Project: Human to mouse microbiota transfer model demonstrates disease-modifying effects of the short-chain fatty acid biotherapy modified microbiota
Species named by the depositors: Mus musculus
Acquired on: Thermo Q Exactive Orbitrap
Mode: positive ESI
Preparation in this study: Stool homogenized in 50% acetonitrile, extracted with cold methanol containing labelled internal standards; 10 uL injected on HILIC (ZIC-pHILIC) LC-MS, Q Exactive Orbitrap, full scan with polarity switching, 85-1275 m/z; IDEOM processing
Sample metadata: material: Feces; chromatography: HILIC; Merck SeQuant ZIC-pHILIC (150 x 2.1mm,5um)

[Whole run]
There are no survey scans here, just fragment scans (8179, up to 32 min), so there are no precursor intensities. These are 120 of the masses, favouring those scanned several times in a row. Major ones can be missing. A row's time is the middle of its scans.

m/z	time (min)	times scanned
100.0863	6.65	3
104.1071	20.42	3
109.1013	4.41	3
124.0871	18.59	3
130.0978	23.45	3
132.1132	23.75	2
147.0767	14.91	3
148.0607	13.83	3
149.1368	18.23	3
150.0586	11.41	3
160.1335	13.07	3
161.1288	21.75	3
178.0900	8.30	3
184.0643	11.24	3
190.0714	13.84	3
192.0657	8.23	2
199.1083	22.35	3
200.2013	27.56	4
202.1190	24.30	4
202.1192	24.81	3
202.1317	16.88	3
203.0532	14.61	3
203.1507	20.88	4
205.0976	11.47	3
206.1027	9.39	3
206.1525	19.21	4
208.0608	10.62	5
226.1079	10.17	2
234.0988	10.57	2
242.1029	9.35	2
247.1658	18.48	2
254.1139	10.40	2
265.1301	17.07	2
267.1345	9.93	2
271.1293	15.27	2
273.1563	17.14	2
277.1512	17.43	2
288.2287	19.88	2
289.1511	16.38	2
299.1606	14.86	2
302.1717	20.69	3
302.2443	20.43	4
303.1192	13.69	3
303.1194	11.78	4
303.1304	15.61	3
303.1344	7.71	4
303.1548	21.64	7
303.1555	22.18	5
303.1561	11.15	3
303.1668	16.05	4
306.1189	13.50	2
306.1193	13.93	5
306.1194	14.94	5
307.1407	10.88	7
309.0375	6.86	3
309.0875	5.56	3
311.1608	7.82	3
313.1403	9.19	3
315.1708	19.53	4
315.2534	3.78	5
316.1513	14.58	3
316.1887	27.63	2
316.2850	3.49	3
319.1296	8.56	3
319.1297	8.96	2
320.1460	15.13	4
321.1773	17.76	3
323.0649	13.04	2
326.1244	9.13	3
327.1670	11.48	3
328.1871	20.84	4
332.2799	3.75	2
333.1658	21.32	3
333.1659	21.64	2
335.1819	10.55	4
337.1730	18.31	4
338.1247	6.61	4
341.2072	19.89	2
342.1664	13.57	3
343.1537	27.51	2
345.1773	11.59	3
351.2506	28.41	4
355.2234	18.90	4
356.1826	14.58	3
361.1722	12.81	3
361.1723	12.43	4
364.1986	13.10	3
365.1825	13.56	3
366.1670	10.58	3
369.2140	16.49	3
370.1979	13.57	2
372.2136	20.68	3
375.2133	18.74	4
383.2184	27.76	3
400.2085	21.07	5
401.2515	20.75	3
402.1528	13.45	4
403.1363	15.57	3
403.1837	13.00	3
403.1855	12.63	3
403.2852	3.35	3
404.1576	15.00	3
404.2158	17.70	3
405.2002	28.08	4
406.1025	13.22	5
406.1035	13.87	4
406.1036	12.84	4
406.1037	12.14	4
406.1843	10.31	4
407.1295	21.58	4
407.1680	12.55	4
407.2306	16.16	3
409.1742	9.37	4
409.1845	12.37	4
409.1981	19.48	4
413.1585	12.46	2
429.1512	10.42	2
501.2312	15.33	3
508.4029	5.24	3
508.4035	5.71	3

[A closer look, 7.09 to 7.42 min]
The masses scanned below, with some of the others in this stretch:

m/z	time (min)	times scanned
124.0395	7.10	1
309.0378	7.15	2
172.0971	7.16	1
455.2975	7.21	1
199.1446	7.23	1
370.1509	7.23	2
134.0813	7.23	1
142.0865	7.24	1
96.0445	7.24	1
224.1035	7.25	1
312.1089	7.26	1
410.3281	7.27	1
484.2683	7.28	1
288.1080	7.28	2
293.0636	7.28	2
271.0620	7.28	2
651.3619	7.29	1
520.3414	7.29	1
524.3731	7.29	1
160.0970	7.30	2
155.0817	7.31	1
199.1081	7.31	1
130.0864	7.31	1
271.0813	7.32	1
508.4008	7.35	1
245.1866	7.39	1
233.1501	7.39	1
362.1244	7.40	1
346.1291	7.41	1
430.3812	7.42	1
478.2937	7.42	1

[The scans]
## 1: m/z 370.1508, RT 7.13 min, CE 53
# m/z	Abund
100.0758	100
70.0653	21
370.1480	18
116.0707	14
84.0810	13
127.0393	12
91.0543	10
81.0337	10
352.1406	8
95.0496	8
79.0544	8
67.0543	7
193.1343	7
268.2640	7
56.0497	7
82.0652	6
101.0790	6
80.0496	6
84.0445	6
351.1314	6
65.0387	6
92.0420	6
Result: The ion is best explained as C17H24NO8+.
Peaks:
  56.0497 = C3H6N+
  65.0387 = C5H5+
  67.0543 = C5H7+
  70.0653 = C4H8N+
  79.0544 = C6H7+
  80.0496 = C5H6N+
  81.0337 = C5H5O+
  82.0652 = C5H8N+
  84.0445 = C4H6NO+
  84.0810 = C5H10N+
  91.0543 = C7H7+
  95.0496 = C6H7O+
  100.0758 = C5H10NO+
  116.0707 = C5H10NO2+
  127.0393 = C6H7O3+
  352.1406 = C17H22NO7+ (H2O lost)
  370.1480 = C17H24NO8+ precursor

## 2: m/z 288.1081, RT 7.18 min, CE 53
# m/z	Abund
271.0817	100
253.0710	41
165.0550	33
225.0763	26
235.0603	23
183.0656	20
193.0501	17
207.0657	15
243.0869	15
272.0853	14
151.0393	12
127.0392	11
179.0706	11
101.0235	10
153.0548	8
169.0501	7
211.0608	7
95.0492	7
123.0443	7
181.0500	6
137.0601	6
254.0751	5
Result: Ion C12H18NO7+, likely [M+NH4]+ of C12H14O7; structure open.
Peaks:
  95.0492 = C6H7O+
  101.0235 = C4H5O3+
  123.0443 = C7H7O2+
  127.0392 = C6H7O3+
  137.0601 = C8H9O2+
  151.0393 = C8H7O3+
  153.0548 = C8H9O3+
  165.0550 = C9H9O3+
  169.0501 = C8H9O4+
  179.0706 = C10H11O3+
  181.0500 = C9H9O4+
  183.0656 = C9H11O4+
  193.0501 = C10H9O4+
  207.0657 = C11H11O4+
  211.0608 = C10H11O5+ (C2H7NO2 lost)
  225.0763 = C11H13O5+ (CH5NO2 lost)
  235.0603 = C12H11O5+ (2 H2O + NH3 lost)
  243.0869 = C11H15O6+ (CH3NO lost)
  253.0710 = C12H13O6+ (H2O + NH3 lost)
  271.0817 = C12H15O7+ (NH3 lost)

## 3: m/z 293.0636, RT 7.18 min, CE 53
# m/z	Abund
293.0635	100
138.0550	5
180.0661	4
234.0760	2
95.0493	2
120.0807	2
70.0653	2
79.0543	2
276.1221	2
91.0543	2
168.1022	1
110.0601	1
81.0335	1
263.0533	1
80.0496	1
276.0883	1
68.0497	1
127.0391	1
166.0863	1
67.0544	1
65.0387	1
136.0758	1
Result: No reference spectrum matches. Formula: undetermined. Losses from the precursor: CH2O to 263.0533. Fragments with one fitting formula: 138.0550 C7H8NO2+, 127.0391 C6H7O3+, 110.0601 C6H8NO+, 95.0493 C6H7O+, 91.0543 C7H7+, 81.0335 C5H5O+, 80.0496 C5H6N+, 79.0543 C6H7+, 70.0653 C4H8N+, 68.0497 C4H6N+, 67.0544 C5H7+, 65.0387 C5H5+. Commonly read as 91.0543 (benzyl or tropylium), 70.0653 (proline immonium), though other structures fit.

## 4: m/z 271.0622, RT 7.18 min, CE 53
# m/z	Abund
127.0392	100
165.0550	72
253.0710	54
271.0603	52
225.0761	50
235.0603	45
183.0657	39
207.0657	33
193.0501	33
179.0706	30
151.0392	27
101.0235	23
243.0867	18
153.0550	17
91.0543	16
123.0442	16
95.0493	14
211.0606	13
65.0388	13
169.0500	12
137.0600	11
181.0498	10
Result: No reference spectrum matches. Formula: undetermined. Fragments with one fitting formula: 169.0500 C8H9O4+, 153.0550 C8H9O3+, 137.0600 C8H9O2+, 127.0392 C6H7O3+, 123.0442 C7H7O2+, 101.0235 C4H5O3+, 95.0493 C6H7O+, 91.0543 C7H7+, 65.0388 C5H5+. Commonly read as 91.0543 (benzyl or tropylium), though other structures fit. The spectrum may be mixed.

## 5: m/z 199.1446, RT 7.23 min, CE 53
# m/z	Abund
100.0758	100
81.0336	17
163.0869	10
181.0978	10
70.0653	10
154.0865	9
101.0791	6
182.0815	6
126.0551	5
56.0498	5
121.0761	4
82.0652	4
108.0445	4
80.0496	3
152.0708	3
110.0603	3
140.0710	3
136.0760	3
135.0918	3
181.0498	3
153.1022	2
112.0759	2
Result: Ion formula C10H19N2O2+; adduct and structure open.
Peaks:
  56.0498 = C3H6N+
  70.0653 = C4H8N+
  81.0336 = C5H5O+
  82.0652 = C5H8N+
  100.0758 = C5H10NO+ (C5H9NO lost)
  108.0445 = C6H6NO+
  121.0761 = C7H9N2+
  126.0551 = C6H8NO2+ (C4H11N lost)
  154.0865 = C8H12NO2+ (C2H7N lost)

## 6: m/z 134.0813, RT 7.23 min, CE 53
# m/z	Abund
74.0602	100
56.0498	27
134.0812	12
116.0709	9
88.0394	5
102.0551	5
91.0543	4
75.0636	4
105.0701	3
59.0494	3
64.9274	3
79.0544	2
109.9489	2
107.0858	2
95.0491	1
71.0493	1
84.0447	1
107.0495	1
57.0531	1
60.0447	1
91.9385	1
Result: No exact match. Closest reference: Homoserine, NC(CCO)C(=O)O ([M+H]+ 120.0655), shifted by +14.0157 (+CH2). Formula C5H11NO3, [M+H]+. Suggests one more CH2 (methylated form or homolog). The formula is firmer than the structure.
Peaks:
  56.0498 = C3H6N+ (C2H6O3 lost)
  74.0602 = C3H8NO+ (C2H4O2 lost)
  84.0447 = C4H6NO+
  88.0394 = C3H6NO2+ (C2H6O lost)
  102.0551 = C4H8NO2+ (CH4O lost)
  116.0709 = C5H10NO2+ (H2O lost)
  134.0812 = C5H12NO3+ precursor

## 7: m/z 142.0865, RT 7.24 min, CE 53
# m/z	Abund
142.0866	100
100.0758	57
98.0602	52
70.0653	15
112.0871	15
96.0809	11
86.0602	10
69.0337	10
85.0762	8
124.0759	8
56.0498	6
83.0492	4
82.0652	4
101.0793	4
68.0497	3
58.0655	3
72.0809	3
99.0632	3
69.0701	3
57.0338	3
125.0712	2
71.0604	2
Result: Ion formula C7H12NO2+; adduct and structure open.
Peaks:
  56.0498 = C3H6N+ (C4H6O2 lost)
  57.0338 = C3H5O+ (C4H7NO lost)
  58.0655 = C3H8N+ (C4H4O2 lost)
  68.0497 = C4H6N+ (C3H6O2 lost)
  69.0337 = C4H5O+ (C3H7NO lost)
  69.0701 = C5H9+ (C2H3NO2 lost)
  70.0653 = C4H8N+ (C3H4O2 lost)
  72.0809 = C4H10N+ (C3H2O2 lost)
  82.0652 = C5H8N+ (C2H4O2 lost)
  83.0492 = C5H7O+ (C2H5NO lost)
  86.0602 = C4H8NO+ (C3H4O lost)
  96.0809 = C6H10N+ (CH2O2 lost)
  98.0602 = C5H8NO+ (C2H4O lost)
  100.0758 = C5H10NO+ (C2H2O lost)
  124.0759 = C7H10NO+ (H2O lost)
  142.0866 = C7H12NO2+ precursor

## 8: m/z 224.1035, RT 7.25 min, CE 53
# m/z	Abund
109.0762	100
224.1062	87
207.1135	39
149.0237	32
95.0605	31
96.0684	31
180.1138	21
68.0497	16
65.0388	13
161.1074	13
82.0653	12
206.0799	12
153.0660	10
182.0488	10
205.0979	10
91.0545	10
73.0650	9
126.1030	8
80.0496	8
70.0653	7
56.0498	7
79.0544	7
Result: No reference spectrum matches. Formula: undetermined. Losses from the precursor: CO2 to 180.1138, C5H7NO3 to 95.0605. Fragments with one fitting formula: 161.1074 C10H13N2+, 153.0660 C7H9N2O2+, 126.1030 C6H12N3+, 109.0762 C6H9N2+, 95.0605 C5H7N2+, 91.0545 C7H7+, 82.0653 C5H8N+, 80.0496 C5H6N+, 79.0544 C6H7+, 73.0650 C4H9O+, 70.0653 C4H8N+, 68.0497 C4H6N+, 65.0388 C5H5+, 56.0498 C3H6N+.

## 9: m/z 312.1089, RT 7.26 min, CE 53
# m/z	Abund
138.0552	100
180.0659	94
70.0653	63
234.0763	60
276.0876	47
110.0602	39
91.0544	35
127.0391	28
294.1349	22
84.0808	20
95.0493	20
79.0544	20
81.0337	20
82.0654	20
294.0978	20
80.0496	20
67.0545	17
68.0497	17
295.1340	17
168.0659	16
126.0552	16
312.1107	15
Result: Ion C14H18NO7+, likely [M+H]+ of C14H17NO7; structure open. The spectrum may be mixed.
Peaks:
  67.0545 = C5H7+
  68.0497 = C4H6N+
  70.0653 = C4H8N+
  79.0544 = C6H7+
  80.0496 = C5H6N+
  81.0337 = C5H5O+
  82.0654 = C5H8N+
  84.0808 = C5H10N+
  91.0544 = C7H7+
  95.0493 = C6H7O+
  110.0602 = C6H8NO+
  126.0552 = C6H8NO2+
  127.0391 = C6H7O3+
  138.0552 = C7H8NO2+
  168.0659 = C8H10NO3+
  180.0659 = C9H10NO3+
  234.0763 = C12H12NO4+ (C2H6O3 lost)
  276.0876 = C14H14NO5+ (2 H2O lost)
  294.0978 = C14H16NO6+ (H2O lost)
  312.1107 = C14H18NO7+ precursor

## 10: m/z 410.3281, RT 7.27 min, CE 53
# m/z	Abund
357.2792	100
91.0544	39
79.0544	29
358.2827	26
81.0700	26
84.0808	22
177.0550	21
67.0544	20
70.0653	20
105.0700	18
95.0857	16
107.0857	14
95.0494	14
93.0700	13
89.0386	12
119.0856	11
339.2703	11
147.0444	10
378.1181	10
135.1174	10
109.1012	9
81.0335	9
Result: Tentative composition C24H44NO4+. The spectrum may be mixed.
Peaks:
  67.0544 = C5H7+
  79.0544 = C6H7+
  81.0335 = C5H5O+
  81.0700 = C6H9+
  89.0386 = C7H5+
  91.0544 = C7H7+
  93.0700 = C7H9+
  95.0494 = C6H7O+
  95.0857 = C7H11+
  105.0700 = C8H9+
  107.0857 = C8H11+
  109.1012 = C8H13+
  119.0856 = C9H11+
  135.1174 = C10H15+
  147.0444 = C9H7O2+
  177.0550 = C10H9O3+
  357.2792 = C24H37O2+ (2 H2O + NH3 lost)

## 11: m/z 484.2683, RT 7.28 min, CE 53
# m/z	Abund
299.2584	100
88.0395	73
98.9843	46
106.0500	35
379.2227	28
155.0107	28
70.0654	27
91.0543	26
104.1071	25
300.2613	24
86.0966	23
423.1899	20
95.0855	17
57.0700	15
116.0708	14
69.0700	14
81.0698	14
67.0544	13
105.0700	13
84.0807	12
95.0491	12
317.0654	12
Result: Probably LPS 15:0, C21H42NO9P, as [M+H]+.
Peaks:
  57.0700 = C4H9+
  67.0544 = C5H7+
  69.0700 = C5H9+
  70.0654 = C4H8N+
  81.0698 = C6H9+
  84.0807 = C5H10N+
  86.0966 = C5H12N+
  88.0395 = C3H6NO2+
  91.0543 = C7H7+
  95.0491 = C6H7O+
  95.0855 = C7H11+
  98.9843 = H4O4P+
  104.1071 = C5H14NO+
  105.0700 = C8H9+
  106.0500 = C3H8NO3+
  116.0708 = C5H10NO2+
  155.0107 = C3H8O5P+
  299.2584 = C18H35O3+

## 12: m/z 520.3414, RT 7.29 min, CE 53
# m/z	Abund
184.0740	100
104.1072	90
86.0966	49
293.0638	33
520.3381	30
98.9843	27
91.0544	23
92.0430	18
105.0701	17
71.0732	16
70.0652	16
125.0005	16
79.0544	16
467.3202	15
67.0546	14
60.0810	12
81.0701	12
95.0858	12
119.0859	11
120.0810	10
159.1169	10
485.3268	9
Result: Tentative composition C26H51NO7P+. Class: Glycerophospholipids. The spectrum may be mixed.
Peaks:
  60.0810 = C3H10N+
  67.0546 = C5H7+
  70.0652 = C4H8N+
  79.0544 = C6H7+
  81.0701 = C6H9+
  86.0966 = C5H12N+
  91.0544 = C7H7+
  95.0858 = C7H11+
  98.9843 = H4O4P+
  104.1072 = C5H14NO+
  105.0701 = C8H9+
  119.0859 = C9H11+
  120.0810 = C8H10N+
  125.0005 = C2H6O4P+
  159.1169 = C12H15+
  184.0740 = C5H15NO4P+
  520.3381 = C26H51NO7P+ precursor

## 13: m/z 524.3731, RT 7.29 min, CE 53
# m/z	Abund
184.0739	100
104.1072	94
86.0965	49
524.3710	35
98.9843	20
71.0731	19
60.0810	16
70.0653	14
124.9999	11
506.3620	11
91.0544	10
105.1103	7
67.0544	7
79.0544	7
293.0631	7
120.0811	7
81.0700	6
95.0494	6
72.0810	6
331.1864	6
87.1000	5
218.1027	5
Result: Fragments are those of a lysophosphatidylcholine. Mass fits LPC 18:0, C26H54NO7P, as [M+H]+. Branching and the place of the chain on the backbone are not determined.
Peaks:
  60.0810 = C3H10N+
  67.0544 = C5H7+
  70.0653 = C4H8N+
  72.0810 = C4H10N+
  79.0544 = C6H7+
  81.0700 = C6H9+
  86.0965 = C5H12N+
  91.0544 = C7H7+
  95.0494 = C6H7O+
  98.9843 = H4O4P+
  104.1072 = C5H14NO+
  120.0811 = C8H10N+
  124.9999 = C2H6O4P+
  184.0739 = C5H15NO4P+
  506.3620 = C26H53NO6P+ (H2O lost)
  524.3710 = C26H55NO7P+ precursor

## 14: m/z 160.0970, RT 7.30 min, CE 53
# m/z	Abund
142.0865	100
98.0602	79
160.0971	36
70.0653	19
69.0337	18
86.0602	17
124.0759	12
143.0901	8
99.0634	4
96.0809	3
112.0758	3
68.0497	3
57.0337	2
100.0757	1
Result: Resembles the [M+H]+ spectrum of N-methyldeoxynojirimycin (CN1CC(O)C(O)C(O)C1CO, m/z 178.1074); the precursor differs by -H2O. Ion formula C7H14NO3+. The scaffold is a hypothesis.
Peaks:
  57.0337 = C3H5O+
  68.0497 = C4H6N+ (C3H8O3 lost)
  69.0337 = C4H5O+ (C3H9NO2 lost)
  70.0653 = C4H8N+ (C3H6O3 lost)
  86.0602 = C4H8NO+ (C3H6O2 lost)
  96.0809 = C6H10N+ (CH2O2 + H2O lost)
  98.0602 = C5H8NO+ (C2H6O2 lost)
  100.0757 = C5H10NO+ (C2H4O2 lost)
  112.0758 = C6H10NO+ (CH4O2 lost)
  124.0759 = C7H10NO+ (2 H2O lost)
  142.0865 = C7H12NO2+ (H2O lost)
  160.0971 = C7H14NO3+ precursor

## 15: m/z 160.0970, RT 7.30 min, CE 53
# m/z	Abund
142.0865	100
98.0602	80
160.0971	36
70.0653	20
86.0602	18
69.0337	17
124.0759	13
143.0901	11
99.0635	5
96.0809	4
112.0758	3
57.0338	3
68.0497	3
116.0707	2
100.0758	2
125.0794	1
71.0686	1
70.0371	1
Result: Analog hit: N-methyldeoxynojirimycin | CN1CC(O)C(O)C(O)C1CO | [M+H]+ | delta -18.0106 | -H2O. Ion formula C7H14NO3+. The link is tentative.
Peaks:
  57.0338 = C3H5O+
  68.0497 = C4H6N+ (C3H8O3 lost)
  69.0337 = C4H5O+ (C3H9NO2 lost)
  70.0653 = C4H8N+ (C3H6O3 lost)
  86.0602 = C4H8NO+ (C3H6O2 lost)
  96.0809 = C6H10N+ (CH2O2 + H2O lost)
  98.0602 = C5H8NO+ (C2H6O2 lost)
  100.0758 = C5H10NO+ (C2H4O2 lost)
  112.0758 = C6H10NO+ (CH4O2 lost)
  116.0707 = C5H10NO2+ (C2H4O lost)
  124.0759 = C7H10NO+ (2 H2O lost)
  142.0865 = C7H12NO2+ (H2O lost)
  160.0971 = C7H14NO3+ precursor

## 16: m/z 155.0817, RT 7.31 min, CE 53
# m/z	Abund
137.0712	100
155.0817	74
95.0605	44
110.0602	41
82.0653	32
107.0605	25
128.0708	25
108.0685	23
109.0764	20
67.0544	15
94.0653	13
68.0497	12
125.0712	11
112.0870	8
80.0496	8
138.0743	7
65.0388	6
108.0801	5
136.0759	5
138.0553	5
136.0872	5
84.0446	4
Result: Ion C7H11N2O2+, likely [M+H]+ of C7H10N2O2; structure open.
Peaks:
  65.0388 = C5H5+ (C2H6N2O2 lost)
  67.0544 = C5H7+ (C2H4N2O2 lost)
  68.0497 = C4H6N+ (C3H5NO2 lost)
  80.0496 = C5H6N+ (C2H5NO2 lost)
  82.0653 = C5H8N+ (C2H3NO2 lost)
  84.0446 = C4H6NO+ (C3H5NO lost)
  94.0653 = C6H8N+ (CH3NO2 lost)
  95.0605 = C5H7N2+ (C2H4O2 lost)
  107.0605 = C6H7N2+ (CH4O2 lost)
  108.0685 = C6H8N2+•
  109.0764 = C6H9N2+ (CH2O2 lost)
  110.0602 = C6H8NO+ (CH3NO lost)
  125.0712 = C6H9N2O+ (CH2O lost)
  128.0708 = C6H10NO2+ (HCN lost)
  137.0712 = C7H9N2O+ (H2O lost)
  138.0553 = C7H8NO2+ (NH3 lost)
  155.0817 = C7H11N2O2+ precursor

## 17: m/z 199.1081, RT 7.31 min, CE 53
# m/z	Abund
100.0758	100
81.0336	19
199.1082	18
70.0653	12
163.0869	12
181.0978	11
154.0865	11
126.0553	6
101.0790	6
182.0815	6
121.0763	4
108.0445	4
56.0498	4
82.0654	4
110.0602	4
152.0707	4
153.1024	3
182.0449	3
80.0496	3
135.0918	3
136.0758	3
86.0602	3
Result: Ion C9H15N2O3+, likely [M+H]+ of C9H14N2O3; structure open. The spectrum may be mixed.
Peaks:
  56.0498 = C3H6N+
  70.0653 = C4H8N+
  81.0336 = C5H5O+
  100.0758 = C5H10NO+ (C4H5NO2 lost)
  108.0445 = C6H6NO+ (C3H9NO2 lost)
  121.0763 = C7H9N2+ (C2H6O3 lost)
  126.0553 = C6H8NO2+ (C3H7NO lost)
  154.0865 = C8H12NO2+ (CH3NO lost)
  163.0869 = C9H11N2O+ (2 H2O lost)
  181.0978 = C9H13N2O2+ (H2O lost)
  182.0815 = C9H12NO3+ (NH3 lost)
  199.1082 = C9H15N2O3+ precursor

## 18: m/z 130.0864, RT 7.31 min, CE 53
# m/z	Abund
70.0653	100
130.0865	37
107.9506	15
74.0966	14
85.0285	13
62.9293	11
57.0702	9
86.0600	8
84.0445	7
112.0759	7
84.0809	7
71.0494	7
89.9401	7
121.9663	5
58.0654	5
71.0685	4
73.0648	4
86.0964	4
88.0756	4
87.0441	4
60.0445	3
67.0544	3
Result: Ion C6H12NO2+, likely [M+H]+ of C6H11NO2; structure open.
Peaks:
  57.0702 = C4H9+ (C2H3NO2 lost)
  58.0654 = C3H8N+ (C3H4O2 lost)
  70.0653 = C4H8N+ (C2H4O2 lost)
  71.0494 = C4H7O+ (C2H5NO lost)
  73.0648 = C4H9O+ (C2H3NO lost)
  74.0966 = C4H12N+ (C2O2 lost)
  84.0445 = C4H6NO+ (C2H6O lost)
  84.0809 = C5H10N+ (CH2O2 lost)
  85.0285 = C4H5O2+ (C2H7N lost)
  86.0600 = C4H8NO+ (C2H4O lost)
  86.0964 = C5H12N+ (CO2 lost)
  112.0759 = C6H10NO+ (H2O lost)
  130.0865 = C6H12NO2+ precursor

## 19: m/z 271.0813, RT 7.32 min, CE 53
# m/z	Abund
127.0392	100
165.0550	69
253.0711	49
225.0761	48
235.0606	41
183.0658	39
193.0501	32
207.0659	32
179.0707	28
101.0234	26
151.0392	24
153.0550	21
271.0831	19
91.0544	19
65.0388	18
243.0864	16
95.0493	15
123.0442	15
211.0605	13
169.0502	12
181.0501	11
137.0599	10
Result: Ion C12H15O7+, likely [M+H]+ of C12H14O7; structure open.
Peaks:
  65.0388 = C5H5+
  91.0544 = C7H7+
  95.0493 = C6H7O+
  101.0234 = C4H5O3+
  123.0442 = C7H7O2+
  127.0392 = C6H7O3+
  137.0599 = C8H9O2+
  151.0392 = C8H7O3+
  153.0550 = C8H9O3+
  165.0550 = C9H9O3+
  169.0502 = C8H9O4+
  179.0707 = C10H11O3+ (C2H4O4 lost)
  181.0501 = C9H9O4+ (C3H6O3 lost)
  183.0658 = C9H11O4+ (C3H4O3 lost)
  193.0501 = C10H9O4+ (C2H6O3 lost)
  207.0659 = C11H11O4+ (CH2O2 + H2O lost)
  211.0605 = C10H11O5+ (C2H4O2 lost)
  225.0761 = C11H13O5+ (CH2O2 lost)
  235.0606 = C12H11O5+ (2 H2O lost)
  243.0864 = C11H15O6+ (CO lost)
  253.0711 = C12H13O6+ (H2O lost)
  271.0831 = C12H15O7+ precursor

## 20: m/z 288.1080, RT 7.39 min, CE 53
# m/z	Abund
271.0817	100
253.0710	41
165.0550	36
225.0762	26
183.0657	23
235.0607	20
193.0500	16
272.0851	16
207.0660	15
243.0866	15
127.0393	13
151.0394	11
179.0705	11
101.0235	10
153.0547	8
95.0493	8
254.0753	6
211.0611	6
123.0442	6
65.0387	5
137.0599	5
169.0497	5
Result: Ion C12H18NO7+, likely [M+NH4]+ of C12H14O7; structure open.
Peaks:
  65.0387 = C5H5+
  95.0493 = C6H7O+
  101.0235 = C4H5O3+
  123.0442 = C7H7O2+
  127.0393 = C6H7O3+
  137.0599 = C8H9O2+
  151.0394 = C8H7O3+
  153.0547 = C8H9O3+
  165.0550 = C9H9O3+
  169.0497 = C8H9O4+
  179.0705 = C10H11O3+
  183.0657 = C9H11O4+
  193.0500 = C10H9O4+
  207.0660 = C11H11O4+
  211.0611 = C10H11O5+ (C2H7NO2 lost)
  225.0762 = C11H13O5+ (CH5NO2 lost)
  235.0607 = C12H11O5+ (2 H2O + NH3 lost)
  243.0866 = C11H15O6+ (CH3NO lost)
  253.0710 = C12H13O6+ (H2O + NH3 lost)
  271.0817 = C12H15O7+ (NH3 lost)

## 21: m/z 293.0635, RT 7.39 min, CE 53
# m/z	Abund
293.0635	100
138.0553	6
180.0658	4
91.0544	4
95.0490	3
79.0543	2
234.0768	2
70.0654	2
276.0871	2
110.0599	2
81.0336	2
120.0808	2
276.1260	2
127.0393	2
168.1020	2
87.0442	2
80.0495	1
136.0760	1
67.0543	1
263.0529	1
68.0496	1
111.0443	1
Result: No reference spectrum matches. Formula: undetermined. Losses from the precursor: CH2O to 263.0529. Fragments with one fitting formula: 138.0553 C7H8NO2+, 127.0393 C6H7O3+, 111.0443 C6H7O2+, 110.0599 C6H8NO+, 95.0490 C6H7O+, 91.0544 C7H7+, 87.0442 C4H7O2+, 81.0336 C5H5O+, 80.0495 C5H6N+, 79.0543 C6H7+, 70.0654 C4H8N+, 68.0496 C4H6N+, 67.0543 C5H7+. Commonly read as 91.0544 (benzyl or tropylium), 70.0654 (proline immonium), though other structures fit.

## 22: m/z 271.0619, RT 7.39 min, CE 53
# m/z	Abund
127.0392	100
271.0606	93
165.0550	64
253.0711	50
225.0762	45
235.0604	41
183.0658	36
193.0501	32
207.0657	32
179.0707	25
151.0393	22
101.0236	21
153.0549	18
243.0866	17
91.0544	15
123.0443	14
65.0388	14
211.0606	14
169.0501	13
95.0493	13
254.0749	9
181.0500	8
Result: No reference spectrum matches. Formula: undetermined. Fragments with one fitting formula: 153.0549 C8H9O3+, 127.0392 C6H7O3+, 123.0443 C7H7O2+, 101.0236 C4H5O3+, 95.0493 C6H7O+, 91.0544 C7H7+, 65.0388 C5H5+. Commonly read as 91.0544 (benzyl or tropylium), though other structures fit. The spectrum may be mixed.

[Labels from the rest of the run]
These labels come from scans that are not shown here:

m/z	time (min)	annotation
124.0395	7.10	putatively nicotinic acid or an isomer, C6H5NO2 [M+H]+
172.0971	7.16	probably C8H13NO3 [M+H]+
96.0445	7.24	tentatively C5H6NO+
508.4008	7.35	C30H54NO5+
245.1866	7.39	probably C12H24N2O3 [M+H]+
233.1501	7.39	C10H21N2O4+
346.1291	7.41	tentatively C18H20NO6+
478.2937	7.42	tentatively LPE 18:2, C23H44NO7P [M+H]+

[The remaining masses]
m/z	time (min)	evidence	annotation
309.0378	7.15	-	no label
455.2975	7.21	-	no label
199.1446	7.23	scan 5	C10H19N2O2+
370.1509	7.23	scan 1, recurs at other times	C17H24NO8+ (perhaps background, or a peak's tail)
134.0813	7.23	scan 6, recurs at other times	probably C5H11NO3 [M+H]+ (perhaps background, or a peak's tail)
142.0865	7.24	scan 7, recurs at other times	C7H12NO2+ (perhaps background, or a peak's tail)
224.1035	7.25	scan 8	no label
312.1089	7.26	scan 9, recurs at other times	probably C14H17NO7 [M+H]+ (the spectrum may be mixed) (perhaps background, or a peak's tail)
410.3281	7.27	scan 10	tentatively C24H44NO4+ (the spectrum may be mixed)
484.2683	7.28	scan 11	likely LPS 15:0, C21H42NO9P [M+H]+
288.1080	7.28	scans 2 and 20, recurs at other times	probably C12H14O7 [M+NH4]+ (perhaps background, or a peak's tail)
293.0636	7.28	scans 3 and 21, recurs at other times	no label (perhaps background, or a peak's tail)
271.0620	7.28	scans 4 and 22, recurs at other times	no label (perhaps background, or a peak's tail)
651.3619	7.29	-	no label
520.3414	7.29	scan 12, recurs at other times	tentatively C26H51NO7P+ (the spectrum may be mixed) (perhaps background, or a peak's tail)
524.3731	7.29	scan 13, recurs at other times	LPC 18:0, C26H54NO7P [M+H]+ (perhaps background, or a peak's tail)
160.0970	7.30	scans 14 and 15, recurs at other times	C7H14NO3+ (perhaps background, or a peak's tail)
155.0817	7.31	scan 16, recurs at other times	probably C7H10N2O2 [M+H]+ (perhaps background, or a peak's tail)
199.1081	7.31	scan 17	probably C9H14N2O3 [M+H]+ (the spectrum may be mixed)
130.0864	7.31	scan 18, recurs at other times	probably C6H11NO2 [M+H]+ (perhaps background, or a peak's tail)
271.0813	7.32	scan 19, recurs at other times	probably C12H14O7 [M+H]+ (perhaps background, or a peak's tail)
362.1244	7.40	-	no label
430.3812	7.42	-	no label